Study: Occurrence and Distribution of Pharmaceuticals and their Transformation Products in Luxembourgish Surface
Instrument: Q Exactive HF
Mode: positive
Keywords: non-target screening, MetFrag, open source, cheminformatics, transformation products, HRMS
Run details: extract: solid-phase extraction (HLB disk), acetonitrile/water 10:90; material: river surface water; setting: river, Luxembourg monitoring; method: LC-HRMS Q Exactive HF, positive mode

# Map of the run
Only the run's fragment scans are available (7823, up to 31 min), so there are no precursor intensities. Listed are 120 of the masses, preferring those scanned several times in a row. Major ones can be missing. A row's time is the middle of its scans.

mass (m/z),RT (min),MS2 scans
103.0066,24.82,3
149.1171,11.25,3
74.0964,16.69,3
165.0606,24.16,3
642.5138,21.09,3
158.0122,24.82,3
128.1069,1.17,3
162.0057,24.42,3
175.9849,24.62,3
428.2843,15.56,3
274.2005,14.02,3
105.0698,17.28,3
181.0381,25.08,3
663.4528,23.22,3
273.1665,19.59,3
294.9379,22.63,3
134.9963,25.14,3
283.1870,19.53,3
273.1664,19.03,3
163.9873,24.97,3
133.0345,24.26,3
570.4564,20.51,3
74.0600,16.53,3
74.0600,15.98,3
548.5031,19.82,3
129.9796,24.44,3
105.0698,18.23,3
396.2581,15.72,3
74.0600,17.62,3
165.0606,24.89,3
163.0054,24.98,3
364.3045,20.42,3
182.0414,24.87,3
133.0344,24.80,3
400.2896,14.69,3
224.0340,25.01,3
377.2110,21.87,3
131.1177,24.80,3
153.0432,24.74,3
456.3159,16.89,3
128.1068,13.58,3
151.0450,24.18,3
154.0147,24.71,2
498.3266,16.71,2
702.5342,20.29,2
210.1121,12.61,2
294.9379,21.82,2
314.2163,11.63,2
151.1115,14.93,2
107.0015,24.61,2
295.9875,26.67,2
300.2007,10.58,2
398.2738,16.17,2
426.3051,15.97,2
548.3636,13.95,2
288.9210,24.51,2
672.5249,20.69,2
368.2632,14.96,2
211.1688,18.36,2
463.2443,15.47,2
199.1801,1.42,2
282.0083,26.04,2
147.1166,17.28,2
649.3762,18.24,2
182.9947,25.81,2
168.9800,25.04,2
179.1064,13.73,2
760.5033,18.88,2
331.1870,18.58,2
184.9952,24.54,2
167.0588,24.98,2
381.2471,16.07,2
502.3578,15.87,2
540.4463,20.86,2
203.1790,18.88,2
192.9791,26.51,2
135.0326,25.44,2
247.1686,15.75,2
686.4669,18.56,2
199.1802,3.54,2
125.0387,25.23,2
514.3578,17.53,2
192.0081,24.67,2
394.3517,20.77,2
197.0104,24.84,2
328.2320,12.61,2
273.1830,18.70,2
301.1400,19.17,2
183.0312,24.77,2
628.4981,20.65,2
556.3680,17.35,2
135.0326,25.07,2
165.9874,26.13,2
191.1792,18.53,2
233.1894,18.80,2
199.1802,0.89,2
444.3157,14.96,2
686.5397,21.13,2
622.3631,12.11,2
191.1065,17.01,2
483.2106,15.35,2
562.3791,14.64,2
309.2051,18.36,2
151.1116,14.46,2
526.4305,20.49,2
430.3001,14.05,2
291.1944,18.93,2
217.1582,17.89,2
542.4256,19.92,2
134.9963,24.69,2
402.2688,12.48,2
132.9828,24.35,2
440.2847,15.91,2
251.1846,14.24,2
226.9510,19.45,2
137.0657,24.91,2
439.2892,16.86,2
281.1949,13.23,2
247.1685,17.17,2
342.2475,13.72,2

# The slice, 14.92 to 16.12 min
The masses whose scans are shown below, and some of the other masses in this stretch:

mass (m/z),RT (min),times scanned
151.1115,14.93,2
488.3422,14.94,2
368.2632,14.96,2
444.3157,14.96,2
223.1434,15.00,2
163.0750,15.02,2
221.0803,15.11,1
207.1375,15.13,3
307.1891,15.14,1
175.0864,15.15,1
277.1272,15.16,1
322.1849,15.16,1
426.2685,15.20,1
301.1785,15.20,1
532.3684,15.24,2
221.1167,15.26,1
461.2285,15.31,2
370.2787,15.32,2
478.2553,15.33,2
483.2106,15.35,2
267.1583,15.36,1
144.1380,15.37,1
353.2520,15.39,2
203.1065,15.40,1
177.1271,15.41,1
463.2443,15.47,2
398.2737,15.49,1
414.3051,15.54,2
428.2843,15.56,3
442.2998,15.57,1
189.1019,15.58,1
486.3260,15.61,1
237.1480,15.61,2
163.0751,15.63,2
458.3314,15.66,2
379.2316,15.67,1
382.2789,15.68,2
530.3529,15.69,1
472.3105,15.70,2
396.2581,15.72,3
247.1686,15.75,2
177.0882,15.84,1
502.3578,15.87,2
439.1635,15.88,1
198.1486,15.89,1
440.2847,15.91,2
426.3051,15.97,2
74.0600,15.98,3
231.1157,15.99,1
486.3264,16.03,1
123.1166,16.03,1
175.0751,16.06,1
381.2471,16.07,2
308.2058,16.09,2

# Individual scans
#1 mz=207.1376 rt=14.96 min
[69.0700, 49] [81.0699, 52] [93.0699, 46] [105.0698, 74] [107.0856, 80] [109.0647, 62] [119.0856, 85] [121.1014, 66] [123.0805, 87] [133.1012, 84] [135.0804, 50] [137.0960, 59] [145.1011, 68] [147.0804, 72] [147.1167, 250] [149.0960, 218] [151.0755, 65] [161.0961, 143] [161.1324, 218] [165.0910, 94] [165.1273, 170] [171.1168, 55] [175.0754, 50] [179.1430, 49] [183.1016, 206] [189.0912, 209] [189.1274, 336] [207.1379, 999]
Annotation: Composition C13H19O2+; not identified further. Confidence 1.00.
Assigned peaks:
69.0700 = C5H9+
81.0699 = C6H9+
93.0699 = C7H9+
105.0698 = C8H9+
107.0856 = C8H11+
109.0647 = C7H9O+ (C6H10O lost)
119.0856 = C9H11+ (C4H8O2 lost)
121.1014 = C9H13+ (C4H6O2 lost)
123.0805 = C8H11O+ (C5H8O lost)
133.1012 = C10H13+ (C3H6O2 lost)
135.0804 = C9H11O+ (C4H8O lost)
137.0960 = C9H13O+ (C4H6O lost)
145.1011 = C11H13+ (C2H6O2 lost)
147.0804 = C10H11O+ (C3H8O lost)
147.1167 = C11H15+ (C2H4O2 lost)
149.0960 = C10H13O+ (C3H6O lost)
151.0755 = C9H11O2+ (C4H8 lost)
161.0961 = C11H13O+ (C2H6O lost)
161.1324 = C12H17+ (CH2O2 lost)
165.0910 = C10H13O2+ (C3H6 lost)
165.1273 = C11H17O+ (C2H2O lost)
171.1168 = C13H15+ (2 H2O lost)
179.1430 = C12H19O+ (CO lost)
189.1274 = C13H17O+ (H2O lost)
207.1379 = precursor

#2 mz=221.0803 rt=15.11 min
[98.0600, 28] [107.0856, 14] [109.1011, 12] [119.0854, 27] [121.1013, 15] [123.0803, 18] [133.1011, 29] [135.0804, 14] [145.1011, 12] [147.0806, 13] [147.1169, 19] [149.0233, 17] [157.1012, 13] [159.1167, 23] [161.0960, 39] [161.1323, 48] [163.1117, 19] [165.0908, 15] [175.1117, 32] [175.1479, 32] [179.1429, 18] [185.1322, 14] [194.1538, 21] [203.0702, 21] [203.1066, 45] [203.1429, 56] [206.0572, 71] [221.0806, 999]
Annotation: Ion formula probably C12H13O4+. A better scan would help confirm this.

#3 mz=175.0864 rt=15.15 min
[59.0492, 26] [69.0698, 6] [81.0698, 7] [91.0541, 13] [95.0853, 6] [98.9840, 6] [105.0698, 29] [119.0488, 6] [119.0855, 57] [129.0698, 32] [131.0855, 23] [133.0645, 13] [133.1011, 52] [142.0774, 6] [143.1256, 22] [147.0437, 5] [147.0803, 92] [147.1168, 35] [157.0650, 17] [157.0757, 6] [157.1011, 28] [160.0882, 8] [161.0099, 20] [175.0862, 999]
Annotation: Likely formula C10H10N2O ([M+H]+, ion C10H11N2O+).

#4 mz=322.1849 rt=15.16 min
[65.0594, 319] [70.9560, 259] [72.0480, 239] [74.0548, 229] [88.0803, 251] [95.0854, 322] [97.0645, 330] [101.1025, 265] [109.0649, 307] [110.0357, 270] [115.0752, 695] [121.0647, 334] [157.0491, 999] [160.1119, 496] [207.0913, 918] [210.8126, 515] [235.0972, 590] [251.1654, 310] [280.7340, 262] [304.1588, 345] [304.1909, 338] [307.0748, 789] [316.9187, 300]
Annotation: Small ions: 160.1119 C11H14N+, 109.0649 C7H9O+, 95.0854 C7H11+.

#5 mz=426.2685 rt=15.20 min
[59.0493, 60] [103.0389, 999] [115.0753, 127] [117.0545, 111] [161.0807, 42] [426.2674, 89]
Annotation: Ion formula probably C19H40NO9+. Confidence 0.58.
Assigned peaks:
59.0493 = C3H7O+
103.0389 = C4H7O3+
115.0753 = C6H11O2+
117.0545 = C5H9O3+
161.0807 = C7H13O4+
426.2674 = precursor

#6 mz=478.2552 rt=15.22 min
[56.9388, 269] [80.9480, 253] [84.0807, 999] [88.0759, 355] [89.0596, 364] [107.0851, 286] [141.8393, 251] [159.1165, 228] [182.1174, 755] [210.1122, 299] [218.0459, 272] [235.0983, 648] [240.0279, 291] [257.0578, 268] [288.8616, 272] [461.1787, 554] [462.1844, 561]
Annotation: Ion formula probably C25H32N7O3+. This ion alone may not settle the call. Confidence 0.88.
Assigned peaks:
84.0807 = C5H10N+
88.0759 = C4H10NO+
107.0851 = C8H11+
159.1165 = C12H15+
182.1174 = C10H16NO2+
210.1122 = C11H16NO3+
235.0983 = C14H11N4+

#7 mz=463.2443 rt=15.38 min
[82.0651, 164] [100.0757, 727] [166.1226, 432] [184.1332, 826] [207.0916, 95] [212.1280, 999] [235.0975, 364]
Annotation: Ion formula probably C25H31N6O3+. A better scan would help confirm this. Confidence 0.74.
Assigned peaks:
82.0651 = C5H8N+
100.0757 = C5H10NO+
166.1226 = C10H16NO+
184.1332 = C10H18NO2+
207.0916 = C14H11N2+
212.1280 = C11H18NO3+
235.0975 = C14H11N4+

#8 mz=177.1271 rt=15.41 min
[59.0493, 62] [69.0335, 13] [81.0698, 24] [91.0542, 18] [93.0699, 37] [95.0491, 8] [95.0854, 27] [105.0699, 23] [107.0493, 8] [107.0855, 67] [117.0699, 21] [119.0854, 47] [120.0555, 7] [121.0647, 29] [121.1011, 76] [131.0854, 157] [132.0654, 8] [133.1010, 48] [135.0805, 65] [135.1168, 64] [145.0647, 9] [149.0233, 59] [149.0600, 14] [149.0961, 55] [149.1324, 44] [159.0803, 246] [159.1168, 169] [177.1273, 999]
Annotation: Composition C12H17O+; not identified further. Confidence 1.00.
Assigned peaks:
59.0493 = C3H7O+
69.0335 = C4H5O+
81.0698 = C6H9+ (C6H8O lost)
91.0542 = C7H7+ (C5H10O lost)
93.0699 = C7H9+ (C5H8O lost)
95.0854 = C7H11+ (C5H6O lost)
105.0699 = C8H9+ (C4H8O lost)
107.0855 = C8H11+ (C4H6O lost)
117.0699 = C9H9+ (C3H8O lost)
119.0854 = C9H11+ (C3H6O lost)
121.0647 = C8H9O+ (C4H8 lost)
121.1011 = C9H13+ (C3H4O lost)
131.0854 = C10H11+ (C2H6O lost)
133.1010 = C10H13+ (C2H4O lost)
135.0805 = C9H11O+ (C3H6 lost)
135.1168 = C10H15+ (C2H2O lost)
149.0961 = C10H13O+ (C2H4 lost)
149.1324 = C11H17+ (CO lost)
159.1168 = C12H15+ (H2O lost)
177.1273 = precursor

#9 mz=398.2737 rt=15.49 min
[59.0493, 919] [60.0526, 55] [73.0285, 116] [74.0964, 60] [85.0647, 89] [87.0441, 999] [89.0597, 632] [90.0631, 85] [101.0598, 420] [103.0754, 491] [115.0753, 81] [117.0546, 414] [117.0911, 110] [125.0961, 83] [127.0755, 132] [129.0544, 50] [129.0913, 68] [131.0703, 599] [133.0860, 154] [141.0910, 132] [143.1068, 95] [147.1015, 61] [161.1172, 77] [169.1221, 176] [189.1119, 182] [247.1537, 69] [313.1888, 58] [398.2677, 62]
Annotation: Likely formula C18H36O8 ([M+NH4]+, ion C18H40NO8+). Confidence 0.87.
Assigned peaks:
59.0493 = C3H7O+
73.0285 = C3H5O2+
85.0647 = C5H9O+
87.0441 = C4H7O2+
89.0597 = C4H9O2+
101.0598 = C5H9O2+
103.0754 = C5H11O2+
115.0753 = C6H11O2+
117.0546 = C5H9O3+
117.0911 = C6H13O2+
125.0961 = C8H13O+
127.0755 = C7H11O2+
129.0544 = C6H9O3+
129.0913 = C7H13O2+
131.0703 = C6H11O3+
133.0860 = C6H13O3+
141.0910 = C8H13O2+
143.1068 = C8H15O2+
147.1015 = C7H15O3+
161.1172 = C8H17O3+
169.1221 = C10H17O2+
189.1119 = C9H17O4+

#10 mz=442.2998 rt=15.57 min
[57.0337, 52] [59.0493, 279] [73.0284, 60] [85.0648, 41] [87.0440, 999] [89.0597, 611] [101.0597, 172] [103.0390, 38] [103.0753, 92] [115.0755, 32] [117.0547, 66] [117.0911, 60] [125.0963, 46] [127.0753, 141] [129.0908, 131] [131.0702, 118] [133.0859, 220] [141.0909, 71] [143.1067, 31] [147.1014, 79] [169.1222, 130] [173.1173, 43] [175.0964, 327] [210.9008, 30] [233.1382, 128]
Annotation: Likely formula C20H40O9 ([M+NH4]+, ion C20H44NO9+). Confidence 0.90.
Assigned peaks:
57.0337 = C3H5O+
59.0493 = C3H7O+
73.0284 = C3H5O2+
85.0648 = C5H9O+
87.0440 = C4H7O2+
89.0597 = C4H9O2+
101.0597 = C5H9O2+
103.0753 = C5H11O2+
117.0547 = C5H9O3+
117.0911 = C6H13O2+
125.0963 = C8H13O+
127.0753 = C7H11O2+
129.0908 = C7H13O2+
131.0702 = C6H11O3+
133.0859 = C6H13O3+
141.0909 = C8H13O2+
147.1014 = C7H15O3+
169.1222 = C10H17O2+
173.1173 = C9H17O3+
175.0964 = C8H15O4+
233.1382 = C11H21O5+

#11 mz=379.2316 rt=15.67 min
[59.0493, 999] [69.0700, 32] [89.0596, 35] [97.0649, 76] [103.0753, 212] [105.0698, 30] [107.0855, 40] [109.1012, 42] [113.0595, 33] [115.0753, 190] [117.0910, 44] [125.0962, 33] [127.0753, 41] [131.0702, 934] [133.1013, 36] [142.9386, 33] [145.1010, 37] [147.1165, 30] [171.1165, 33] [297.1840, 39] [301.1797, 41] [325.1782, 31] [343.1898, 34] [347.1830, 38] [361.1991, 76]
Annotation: Ion formula probably C18H35O8+. This ion alone may not settle the call. Confidence 0.80.
Assigned peaks:
59.0493 = C3H7O+
97.0649 = C6H9O+
103.0753 = C5H11O2+
107.0855 = C8H11+
109.1012 = C8H13+
115.0753 = C6H11O2+
117.0910 = C6H13O2+
127.0753 = C7H11O2+
131.0702 = C6H11O3+

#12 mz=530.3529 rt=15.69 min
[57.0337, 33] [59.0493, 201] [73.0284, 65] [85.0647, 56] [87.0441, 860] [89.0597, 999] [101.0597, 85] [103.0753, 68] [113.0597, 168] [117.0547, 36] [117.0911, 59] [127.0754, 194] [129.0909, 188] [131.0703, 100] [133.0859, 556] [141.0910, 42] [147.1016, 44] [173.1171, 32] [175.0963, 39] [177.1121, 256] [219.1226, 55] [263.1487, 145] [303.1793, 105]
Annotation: Likely formula C24H48O11 ([M+NH4]+, ion C24H52NO11+). Confidence 0.86.
Assigned peaks:
59.0493 = C3H7O+
73.0284 = C3H5O2+
85.0647 = C5H9O+
87.0441 = C4H7O2+
89.0597 = C4H9O2+
101.0597 = C5H9O2+
103.0753 = C5H11O2+
113.0597 = C6H9O2+
117.0911 = C6H13O2+
127.0754 = C7H11O2+
129.0909 = C7H13O2+
131.0703 = C6H11O3+
133.0859 = C6H13O3+
141.0910 = C8H13O2+
147.1016 = C7H15O3+
177.1121 = C8H17O4+
219.1226 = C10H19O5+
263.1487 = C12H23O6+

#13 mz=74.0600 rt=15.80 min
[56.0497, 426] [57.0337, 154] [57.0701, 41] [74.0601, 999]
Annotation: Likely formula C3H7NO ([M+H]+, ion C3H8NO+). Confidence 0.92.
Assigned peaks:
56.0497 = C3H6N+ (H2O lost)
57.0337 = C3H5O+ (NH3 lost)
74.0601 = precursor
Candidates for C3H7NO [M+H]+, with the chance of each:
Aminoacetone, CC(=O)CN: 0.32
something else: 0.68

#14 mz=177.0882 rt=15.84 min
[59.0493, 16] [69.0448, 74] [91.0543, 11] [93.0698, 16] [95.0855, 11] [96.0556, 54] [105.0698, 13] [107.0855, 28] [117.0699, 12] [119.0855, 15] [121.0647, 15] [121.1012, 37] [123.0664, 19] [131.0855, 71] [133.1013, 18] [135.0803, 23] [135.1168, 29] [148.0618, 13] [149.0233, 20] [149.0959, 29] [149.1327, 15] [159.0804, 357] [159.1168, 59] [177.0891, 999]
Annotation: Ion formula probably C7H9N6+. A better scan would help confirm this.

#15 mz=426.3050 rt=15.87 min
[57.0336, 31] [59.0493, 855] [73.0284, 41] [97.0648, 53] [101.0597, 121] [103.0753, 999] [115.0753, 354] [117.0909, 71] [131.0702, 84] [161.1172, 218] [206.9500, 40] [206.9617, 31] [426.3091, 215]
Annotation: Likely formula C20H40O8 ([M+NH4]+, ion C20H44NO8+). Confidence 0.82.
Assigned peaks:
59.0493 = C3H7O+
73.0284 = C3H5O2+
97.0648 = C6H9O+
101.0597 = C5H9O2+
103.0753 = C5H11O2+
115.0753 = C6H11O2+
117.0909 = C6H13O2+
131.0702 = C6H11O3+
161.1172 = C8H17O3+
426.3091 = precursor

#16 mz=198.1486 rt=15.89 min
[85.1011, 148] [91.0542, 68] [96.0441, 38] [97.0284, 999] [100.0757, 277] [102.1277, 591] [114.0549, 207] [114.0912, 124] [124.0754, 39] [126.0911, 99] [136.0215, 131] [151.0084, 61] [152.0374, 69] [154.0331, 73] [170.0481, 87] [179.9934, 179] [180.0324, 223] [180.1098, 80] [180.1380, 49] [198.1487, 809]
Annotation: Likely formula C11H19NO2 ([M+H]+, ion C11H20NO2+). Confidence 0.86.
Assigned peaks:
85.1011 = C6H13+
91.0542 = C7H7+
97.0284 = C5H5O2+
100.0757 = C5H10NO+ (C6H10O lost)
102.1277 = C6H16N+ (C5H4O2 lost)
114.0549 = C5H8NO2+ (C6H12 lost)
114.0912 = C6H12NO+ (C5H8O lost)
126.0911 = C7H12NO+ (C4H8O lost)
180.1380 = C11H18NO+ (H2O lost)
198.1487 = precursor
Candidates for C11H19NO2 [M+H]+, with the chance of each:
N-hexyl-4-oxopent-2-enamide, CCCCCCNC(=O)C=CC(C)=O: 0.24
something else: 0.76

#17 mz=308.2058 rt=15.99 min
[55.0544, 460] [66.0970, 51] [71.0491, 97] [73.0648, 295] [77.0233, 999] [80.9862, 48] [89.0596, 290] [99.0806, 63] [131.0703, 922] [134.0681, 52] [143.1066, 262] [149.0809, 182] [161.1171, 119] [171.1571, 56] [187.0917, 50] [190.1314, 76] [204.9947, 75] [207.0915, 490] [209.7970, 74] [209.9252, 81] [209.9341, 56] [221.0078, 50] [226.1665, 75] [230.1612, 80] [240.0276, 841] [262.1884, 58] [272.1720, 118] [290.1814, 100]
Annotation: Small ions: 131.0703 C6H11O3+, 99.0806 C6H11O+, 89.0596 C4H9O2+, 77.0233 C2H5O3+, 55.0544 C4H7+. Possible markers: 89.0596 (polyethylene glycol unit).

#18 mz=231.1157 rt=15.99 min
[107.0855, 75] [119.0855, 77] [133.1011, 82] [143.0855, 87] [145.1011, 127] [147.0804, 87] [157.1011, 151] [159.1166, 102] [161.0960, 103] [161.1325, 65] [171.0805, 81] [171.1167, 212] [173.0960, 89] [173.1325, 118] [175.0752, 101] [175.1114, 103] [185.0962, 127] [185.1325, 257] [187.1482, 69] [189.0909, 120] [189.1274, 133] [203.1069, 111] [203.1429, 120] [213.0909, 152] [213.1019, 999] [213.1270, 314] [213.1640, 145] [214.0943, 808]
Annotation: Small ions: 157.1011 C12H13+, 143.0855 C11H11+, 107.0855 C8H11+.

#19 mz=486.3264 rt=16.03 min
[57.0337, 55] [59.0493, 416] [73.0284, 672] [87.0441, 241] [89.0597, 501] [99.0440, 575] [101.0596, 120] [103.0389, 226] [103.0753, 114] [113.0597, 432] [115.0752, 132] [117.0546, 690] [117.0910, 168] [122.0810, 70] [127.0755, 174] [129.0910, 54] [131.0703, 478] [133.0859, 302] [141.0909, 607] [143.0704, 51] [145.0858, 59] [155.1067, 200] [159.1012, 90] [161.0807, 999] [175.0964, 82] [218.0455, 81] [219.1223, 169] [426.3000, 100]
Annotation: Small ions: 143.0704 C7H11O3+, 127.0755 C7H11O2+, 122.0810 C4H12NO3+, 117.0546 C5H9O3+, 103.0389 C4H7O3+, 89.0597 C4H9O2+, 87.0441 C4H7O2+, 73.0284 C3H5O2+, 59.0493 C3H7O+, 57.0337 C3H5O+. Possible markers: 89.0597 (polyethylene glycol unit). Tentative formulas, best first: C22H48NO10+ 0.24.

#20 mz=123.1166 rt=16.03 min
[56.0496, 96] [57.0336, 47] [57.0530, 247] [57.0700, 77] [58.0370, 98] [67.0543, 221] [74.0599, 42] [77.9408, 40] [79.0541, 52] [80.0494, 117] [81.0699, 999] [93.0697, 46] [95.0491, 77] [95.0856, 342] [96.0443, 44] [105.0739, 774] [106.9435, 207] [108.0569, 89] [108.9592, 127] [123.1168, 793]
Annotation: Composition C9H15+; not identified further. Confidence 0.99.
Assigned peaks:
57.0700 = C4H9+ (C5H6 lost)
67.0543 = C5H7+ (C4H8 lost)
79.0541 = C6H7+ (C3H8 lost)
81.0699 = C6H9+ (C3H6 lost)
93.0697 = C7H9+ (C2H6 lost)
95.0856 = C7H11+ (C2H4 lost)
123.1168 = precursor

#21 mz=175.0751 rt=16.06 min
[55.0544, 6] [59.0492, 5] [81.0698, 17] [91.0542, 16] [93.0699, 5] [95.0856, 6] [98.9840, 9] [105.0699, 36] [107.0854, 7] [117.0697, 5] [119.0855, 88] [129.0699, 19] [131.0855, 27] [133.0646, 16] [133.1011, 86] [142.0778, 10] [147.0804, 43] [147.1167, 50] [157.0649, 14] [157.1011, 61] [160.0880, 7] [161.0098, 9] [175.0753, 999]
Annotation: Composition C11H11O2+; not identified further. Confidence 0.99.
Assigned peaks:
55.0544 = C4H7+
59.0492 = C3H7O+
91.0542 = C7H7+ (C4H4O2 lost)
93.0699 = C7H9+ (C4H2O2 lost)
105.0699 = C8H9+ (C3H2O2 lost)
117.0697 = C9H9+ (C2H2O2 lost)
119.0855 = C9H11+ (C2O2 lost)
129.0699 = C10H9+ (CH2O2 lost)
131.0855 = C10H11+ (CO2 lost)
133.0646 = C9H9O+ (C2H2O lost)
147.0804 = C10H11O+ (CO lost)
157.0649 = C11H9O+ (H2O lost)
175.0753 = precursor

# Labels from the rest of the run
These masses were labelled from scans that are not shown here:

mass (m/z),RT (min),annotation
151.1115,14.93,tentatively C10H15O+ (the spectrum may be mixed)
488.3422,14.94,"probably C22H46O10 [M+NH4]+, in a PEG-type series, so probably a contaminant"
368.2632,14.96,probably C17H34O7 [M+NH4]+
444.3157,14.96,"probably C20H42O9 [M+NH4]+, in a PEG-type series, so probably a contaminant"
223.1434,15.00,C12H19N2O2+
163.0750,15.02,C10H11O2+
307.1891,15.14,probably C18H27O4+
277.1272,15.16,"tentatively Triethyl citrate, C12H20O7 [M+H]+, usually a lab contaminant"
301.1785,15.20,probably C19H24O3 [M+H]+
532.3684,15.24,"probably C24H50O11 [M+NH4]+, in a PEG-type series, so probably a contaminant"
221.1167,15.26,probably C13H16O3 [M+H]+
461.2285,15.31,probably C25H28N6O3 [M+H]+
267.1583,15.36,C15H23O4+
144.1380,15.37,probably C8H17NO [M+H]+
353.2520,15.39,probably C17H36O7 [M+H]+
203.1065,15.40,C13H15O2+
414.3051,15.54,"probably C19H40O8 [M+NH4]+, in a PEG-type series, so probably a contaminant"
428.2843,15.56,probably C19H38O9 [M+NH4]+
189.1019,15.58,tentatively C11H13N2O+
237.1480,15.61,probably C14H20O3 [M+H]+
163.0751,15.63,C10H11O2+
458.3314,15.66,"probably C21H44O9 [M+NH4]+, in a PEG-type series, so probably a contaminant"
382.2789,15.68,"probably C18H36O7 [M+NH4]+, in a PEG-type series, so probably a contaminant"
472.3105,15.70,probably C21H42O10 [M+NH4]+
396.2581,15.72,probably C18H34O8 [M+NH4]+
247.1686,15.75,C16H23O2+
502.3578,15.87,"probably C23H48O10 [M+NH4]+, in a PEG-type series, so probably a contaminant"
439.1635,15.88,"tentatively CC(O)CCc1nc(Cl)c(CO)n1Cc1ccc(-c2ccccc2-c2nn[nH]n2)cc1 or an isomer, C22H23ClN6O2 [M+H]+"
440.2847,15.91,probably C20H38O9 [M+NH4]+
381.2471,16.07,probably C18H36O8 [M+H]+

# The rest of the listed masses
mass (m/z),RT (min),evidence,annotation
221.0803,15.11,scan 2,tentatively C12H13O4+
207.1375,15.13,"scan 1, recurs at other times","C13H19O2+ (perhaps background, or a peak's tail)"
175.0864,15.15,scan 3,probably C10H10N2O [M+H]+
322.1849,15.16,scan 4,unlabelled
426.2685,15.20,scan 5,tentatively C19H40NO9+
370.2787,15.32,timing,probably [M+NH4]+ of the molecule that gives 353.2520 (C17H36O7)
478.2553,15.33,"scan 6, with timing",probably [M+NH4]+ of the molecule that gives 461.2285 (C25H28N6O3)
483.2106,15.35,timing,probably [M+Na]+ of the molecule that gives 461.2285 (C25H28N6O3)
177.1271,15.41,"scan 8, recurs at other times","C12H17O+ (perhaps background, or a peak's tail)"
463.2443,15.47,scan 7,tentatively C25H31N6O3+
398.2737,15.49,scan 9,"probably C18H36O8 [M+NH4]+, in a PEG-type series, so probably a contaminant"
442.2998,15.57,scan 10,"probably C20H40O9 [M+NH4]+, in a PEG-type series, so probably a contaminant"
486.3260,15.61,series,"probably an ethoxylated polymer, in a series 44.026 Da apart in neutral mass"
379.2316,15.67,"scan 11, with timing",probably [M+H]+ of the molecule that gives 396.2581 (C18H34O8)
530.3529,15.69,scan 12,"probably C24H48O11 [M+NH4]+, in a PEG-type series, so probably a contaminant"
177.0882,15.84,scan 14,tentatively C7H9N6+
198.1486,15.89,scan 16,probably C11H19NO2 [M+H]+
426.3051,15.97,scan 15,"probably C20H40O8 [M+NH4]+, in a PEG-type series, so probably a contaminant"
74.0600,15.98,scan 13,probably C3H7NO [M+H]+
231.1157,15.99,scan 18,unlabelled
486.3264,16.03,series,"probably an ethoxylated polymer, in a series 44.026 Da apart in neutral mass"
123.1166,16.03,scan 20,C9H15+
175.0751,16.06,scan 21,C11H11O2+
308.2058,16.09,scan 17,unlabelled

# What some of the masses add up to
- At 15.31 min, 3 masses probably come from one molecule, C25H28N6O3: 461.2285 [M+H]+, 483.2106 [M+Na]+ and 478.2553 [M+NH4]+.
- At 15.39 min, 2 masses probably come from one molecule, C17H36O7: 353.2520 [M+H]+ and 370.2787 [M+NH4]+.
- At 15.72 min, 2 masses probably come from one molecule, C18H34O8: 396.2581 [M+NH4]+ and 379.2316 [M+H]+.